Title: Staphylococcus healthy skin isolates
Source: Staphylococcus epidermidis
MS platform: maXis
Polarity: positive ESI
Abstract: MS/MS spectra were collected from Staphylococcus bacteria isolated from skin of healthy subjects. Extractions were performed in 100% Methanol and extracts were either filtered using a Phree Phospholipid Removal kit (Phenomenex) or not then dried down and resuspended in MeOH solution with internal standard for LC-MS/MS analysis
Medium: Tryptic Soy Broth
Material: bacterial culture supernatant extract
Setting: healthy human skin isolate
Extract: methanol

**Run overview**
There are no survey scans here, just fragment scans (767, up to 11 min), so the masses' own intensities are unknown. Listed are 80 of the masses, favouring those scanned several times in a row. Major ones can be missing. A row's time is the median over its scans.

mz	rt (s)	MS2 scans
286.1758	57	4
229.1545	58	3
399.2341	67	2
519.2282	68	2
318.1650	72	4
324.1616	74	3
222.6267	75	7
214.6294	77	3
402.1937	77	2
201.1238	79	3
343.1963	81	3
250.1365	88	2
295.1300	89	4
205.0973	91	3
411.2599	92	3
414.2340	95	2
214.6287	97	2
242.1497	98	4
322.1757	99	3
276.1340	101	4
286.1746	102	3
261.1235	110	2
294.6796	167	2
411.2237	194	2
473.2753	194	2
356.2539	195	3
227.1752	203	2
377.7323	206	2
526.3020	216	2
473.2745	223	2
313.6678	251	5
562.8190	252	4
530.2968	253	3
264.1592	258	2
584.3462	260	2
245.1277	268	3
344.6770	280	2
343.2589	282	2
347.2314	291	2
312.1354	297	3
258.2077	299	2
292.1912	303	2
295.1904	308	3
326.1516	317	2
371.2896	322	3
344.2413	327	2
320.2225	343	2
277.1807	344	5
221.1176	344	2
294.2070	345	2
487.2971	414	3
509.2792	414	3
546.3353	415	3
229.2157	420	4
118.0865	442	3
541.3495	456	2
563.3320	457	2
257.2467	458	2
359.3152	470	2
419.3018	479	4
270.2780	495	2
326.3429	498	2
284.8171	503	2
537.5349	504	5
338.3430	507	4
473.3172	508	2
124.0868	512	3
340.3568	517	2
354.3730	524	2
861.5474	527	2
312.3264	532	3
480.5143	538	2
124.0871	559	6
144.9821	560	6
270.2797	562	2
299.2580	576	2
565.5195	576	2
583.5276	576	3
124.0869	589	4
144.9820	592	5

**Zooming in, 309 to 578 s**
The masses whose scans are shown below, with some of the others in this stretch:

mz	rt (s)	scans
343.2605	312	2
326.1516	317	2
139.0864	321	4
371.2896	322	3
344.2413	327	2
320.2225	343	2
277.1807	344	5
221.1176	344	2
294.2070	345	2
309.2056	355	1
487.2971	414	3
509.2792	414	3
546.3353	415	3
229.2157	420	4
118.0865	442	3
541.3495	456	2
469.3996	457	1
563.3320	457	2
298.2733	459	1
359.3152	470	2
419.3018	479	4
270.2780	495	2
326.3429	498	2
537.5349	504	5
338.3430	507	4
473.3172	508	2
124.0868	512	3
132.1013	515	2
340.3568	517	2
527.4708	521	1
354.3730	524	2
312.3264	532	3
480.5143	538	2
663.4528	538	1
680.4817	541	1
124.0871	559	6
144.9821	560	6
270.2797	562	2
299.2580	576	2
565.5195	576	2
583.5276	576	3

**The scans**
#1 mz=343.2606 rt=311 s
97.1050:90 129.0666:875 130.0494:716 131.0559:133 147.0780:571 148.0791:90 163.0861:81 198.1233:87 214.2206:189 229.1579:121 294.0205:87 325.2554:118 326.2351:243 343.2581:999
Ion C18H35N2O4+, likely [M+H]+ of C18H34N2O4; structure open. Estimated probability 0.94. Class: Carboxylic acids and derivatives.

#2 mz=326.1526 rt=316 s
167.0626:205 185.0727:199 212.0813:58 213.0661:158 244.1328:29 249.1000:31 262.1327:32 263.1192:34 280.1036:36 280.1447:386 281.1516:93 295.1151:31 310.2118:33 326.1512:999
Ion C18H20N3O3+, likely [M+H]+ of C18H19N3O3; structure open. Estimated probability 0.93.
Candidates for C18H19N3O3 [M+H]+, with the chance of each: 5% CCC(C)C(NC(=O)c1cc2c(cn1)[nH]c1ccccc12)C(=O)O; 4% CC(C)CC(NC(=O)c1nccc2c1[nH]c1ccccc12)C(=O)O (in silico); 3% CC(C)CC(NC(=O)c1cc2c(cn1)[nH]c1ccccc12)C(=O)O; 88% not listed

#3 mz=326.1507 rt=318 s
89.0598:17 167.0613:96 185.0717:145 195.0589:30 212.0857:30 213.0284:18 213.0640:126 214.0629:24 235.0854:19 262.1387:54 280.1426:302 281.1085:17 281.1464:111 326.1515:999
Ion C18H20N3O3+, likely [M+H]+ of C18H19N3O3; structure open. Estimated probability 0.94.
Candidates for C18H19N3O3 [M+H]+, with the chance of each: 12% CCC(C)C(NC(=O)c1cc2c(cn1)[nH]c1ccccc12)C(=O)O; 9% CCC(C)C(NC(=O)c1nccc2c1[nH]c1ccccc12)C(=O)O (in silico); 5% CC(C)CC(NC(=O)c1cc2c(cn1)[nH]c1ccccc12)C(=O)O; 74% not listed

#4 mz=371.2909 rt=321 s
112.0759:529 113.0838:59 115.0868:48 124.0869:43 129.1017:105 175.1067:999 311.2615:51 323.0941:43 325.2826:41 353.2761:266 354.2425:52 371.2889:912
Ion C20H39N2O4+, likely [M+H]+ of C20H38N2O4; structure open. Estimated probability 0.95.
Candidates for C20H38N2O4 [M+H]+, with the chance of each: 15% CCCCCCCCCCCCC(=O)NC(CCCNC(C)=O)C(=O)O (in silico); 7% CCCCCCCCCCCCC(=O)NCCCC(NC(C)=O)C(=O)O (in silico); 78% not listed

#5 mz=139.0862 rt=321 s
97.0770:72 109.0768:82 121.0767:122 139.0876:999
Ion C7H11N2O+, likely [M+H]+ of C7H10N2O; structure open. Estimated probability 0.94.
Candidates for C7H10N2O [M+H]+, with the chance of each: 14% 3-(2-methyl-1H-imidazol-5-yl)prop-2-en-1-ol, Cc1ncc(C=CCO)[nH]1; 6% 1-(6-methyl-1,2-dihydropyrazin-5-yl)ethanone, CC(=O)C1=C(C)NCC=N1; 5% (5,6-dimethylpyrimidin-4-yl)methanol, Cc1ncnc(CO)c1C; 75% not listed

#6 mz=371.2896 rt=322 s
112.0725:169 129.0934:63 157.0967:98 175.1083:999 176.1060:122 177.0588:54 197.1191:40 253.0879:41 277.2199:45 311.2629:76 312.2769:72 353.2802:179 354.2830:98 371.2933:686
Ion C20H39N2O4+, likely [M+H]+ of C20H38N2O4; structure open. Estimated probability 0.93. Class: Carboxylic acids and derivatives.
Candidates for C20H38N2O4 [M+H]+, with the chance of each: 15% CCCCCCCCCCCCC(=O)NC(CCCNC(C)=O)C(=O)O (in silico); 7% CCCCCCCCCCCCC(=O)NCCCC(NC(C)=O)C(=O)O (in silico); 78% not listed

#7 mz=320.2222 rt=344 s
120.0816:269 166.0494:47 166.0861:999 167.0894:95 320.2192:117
Tentative: Phe-C10:0 (C19H29NO3, [M+H]+), CCCCCCCCCC(=O)NC(Cc1ccccc1)C(=O)O, or a close isomer.

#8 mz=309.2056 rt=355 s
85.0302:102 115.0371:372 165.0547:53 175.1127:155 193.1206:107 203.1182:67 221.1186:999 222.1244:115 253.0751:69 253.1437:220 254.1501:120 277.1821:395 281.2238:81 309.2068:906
Ion C18H29O4+, likely [M+H]+ of C18H28O4; structure open. Estimated probability 0.72.

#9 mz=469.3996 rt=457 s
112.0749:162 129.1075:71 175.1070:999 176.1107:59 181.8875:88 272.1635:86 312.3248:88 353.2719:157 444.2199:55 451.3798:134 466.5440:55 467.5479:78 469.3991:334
Tentative formulas, best first: C27H53N2O4+, score 0.23.

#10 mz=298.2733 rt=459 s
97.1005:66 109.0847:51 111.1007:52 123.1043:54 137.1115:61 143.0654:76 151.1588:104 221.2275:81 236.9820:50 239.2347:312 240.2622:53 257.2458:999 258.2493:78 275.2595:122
Ion formula C18H36NO2+; adduct and structure open. Estimated probability 0.95.

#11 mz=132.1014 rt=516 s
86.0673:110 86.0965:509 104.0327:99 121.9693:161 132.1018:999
Ion C6H14NO2+, likely [M+H]+ of C6H13NO2; structure open. Estimated probability 0.94. Class: Carboxylic acids and derivatives.

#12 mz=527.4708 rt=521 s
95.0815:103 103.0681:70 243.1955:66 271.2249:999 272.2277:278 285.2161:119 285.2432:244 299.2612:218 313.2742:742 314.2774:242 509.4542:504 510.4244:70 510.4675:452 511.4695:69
Tentative composition C32H63O5+.

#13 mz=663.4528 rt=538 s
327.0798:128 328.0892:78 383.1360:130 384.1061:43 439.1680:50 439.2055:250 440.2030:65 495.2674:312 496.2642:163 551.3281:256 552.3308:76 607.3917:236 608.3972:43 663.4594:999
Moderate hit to Tris(2,4-di-tert-butylphenyl)phosphate, CC(C)(C)c1ccc(OP(=O)(Oc2ccc(C(C)(C)C)cc2C(C)(C)C)Oc2ccc(C(C)(C)C)cc2C(C)(C)C)c(C(C)(C)C)c1; C42H63O4P as [M+H]+. The formula is firmer than the structure. Class: Organic acids and derivatives > Organic phosphoric acids and derivatives.

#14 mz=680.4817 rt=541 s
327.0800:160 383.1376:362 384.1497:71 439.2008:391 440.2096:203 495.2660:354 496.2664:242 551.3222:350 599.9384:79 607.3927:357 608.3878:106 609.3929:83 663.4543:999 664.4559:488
Elutes with scan 13, and together they fit one molecule, C42H63O4P, as [M+H]+ there and [M+NH4]+ here. That would make the ion C42H67NO4P+.

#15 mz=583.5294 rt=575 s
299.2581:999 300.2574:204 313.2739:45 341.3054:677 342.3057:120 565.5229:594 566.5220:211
Tentative composition C36H71O5+.

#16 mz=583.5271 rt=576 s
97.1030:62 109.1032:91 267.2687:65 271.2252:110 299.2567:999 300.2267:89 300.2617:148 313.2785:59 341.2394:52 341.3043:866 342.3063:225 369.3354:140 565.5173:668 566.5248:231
Tentative composition C36H71O5+.

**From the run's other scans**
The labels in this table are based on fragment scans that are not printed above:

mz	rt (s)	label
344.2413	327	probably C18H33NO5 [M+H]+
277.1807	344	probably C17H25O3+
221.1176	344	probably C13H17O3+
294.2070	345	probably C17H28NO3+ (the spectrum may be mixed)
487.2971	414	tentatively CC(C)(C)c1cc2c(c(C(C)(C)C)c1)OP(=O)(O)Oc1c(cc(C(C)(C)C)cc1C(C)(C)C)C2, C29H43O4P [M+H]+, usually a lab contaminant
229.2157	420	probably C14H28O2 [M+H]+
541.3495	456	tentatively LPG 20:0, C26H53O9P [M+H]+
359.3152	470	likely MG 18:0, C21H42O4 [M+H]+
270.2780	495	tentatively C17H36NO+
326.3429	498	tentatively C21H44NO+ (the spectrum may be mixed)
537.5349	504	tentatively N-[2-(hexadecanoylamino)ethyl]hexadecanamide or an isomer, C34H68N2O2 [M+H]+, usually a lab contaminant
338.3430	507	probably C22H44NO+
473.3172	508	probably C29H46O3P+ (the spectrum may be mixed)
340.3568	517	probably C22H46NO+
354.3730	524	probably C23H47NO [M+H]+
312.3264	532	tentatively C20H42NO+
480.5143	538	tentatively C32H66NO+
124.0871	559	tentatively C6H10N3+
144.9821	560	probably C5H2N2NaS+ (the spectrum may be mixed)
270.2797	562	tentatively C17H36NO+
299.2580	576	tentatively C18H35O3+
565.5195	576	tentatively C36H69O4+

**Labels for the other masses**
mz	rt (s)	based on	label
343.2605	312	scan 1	probably C18H34N2O4 [M+H]+
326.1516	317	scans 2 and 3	probably C18H19N3O3 [M+H]+
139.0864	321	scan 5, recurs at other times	probably C7H10N2O [M+H]+ (perhaps background, or a peak's tail)
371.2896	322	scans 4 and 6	probably C20H38N2O4 [M+H]+
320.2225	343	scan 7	tentatively Phe-C10:0 or an isomer, C19H29NO3 [M+H]+
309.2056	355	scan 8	probably C18H28O4 [M+H]+
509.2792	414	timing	probably [M+Na]+ of the molecule that gives 487.2971 (C29H43O4P), usually a lab contaminant
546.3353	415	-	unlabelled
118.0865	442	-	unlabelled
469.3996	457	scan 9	unlabelled
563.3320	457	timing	probably [M+Na]+ of the molecule that gives 541.3495 (tentatively LPG 20:0)
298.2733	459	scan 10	C18H36NO2+
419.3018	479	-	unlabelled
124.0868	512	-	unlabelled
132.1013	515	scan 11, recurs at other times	probably C6H13NO2 [M+H]+ (perhaps background, or a peak's tail)
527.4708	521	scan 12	tentatively C32H63O5+
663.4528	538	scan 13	tentatively Tris(2,4-di-tert-butylphenyl)phosphate or an isomer, C42H63O4P [M+H]+, usually a lab contaminant
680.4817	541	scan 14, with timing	probably [M+NH4]+ of the molecule that gives 663.4528 (tentatively Tris(2,4-di-tert-butylphenyl)phosphate or an isomer), usually a lab contaminant
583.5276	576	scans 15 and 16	tentatively C36H71O5+

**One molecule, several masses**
- At 414 s, 2 masses probably come from one molecule, tentatively CC(C)(C)c1cc2c(c(C(C)(C)C)c1)OP(=O)(O)Oc1c(cc(C(C)(C)C)cc1C(C)(C)C)C2 (C29H43O4P), usually a lab contaminant: 487.2971 [M+H]+ and 509.2792 [M+Na]+.
- At 456 s, 2 masses probably come from one molecule, tentatively LPG 20:0 (C26H53O9P): 541.3495 [M+H]+ and 563.3320 [M+Na]+.
- At 538 s, 2 masses probably come from one molecule, tentatively Tris(2,4-di-tert-butylphenyl)phosphate or an isomer (C42H63O4P), usually a lab contaminant: 663.4528 [M+H]+ and 680.4817 [M+NH4]+.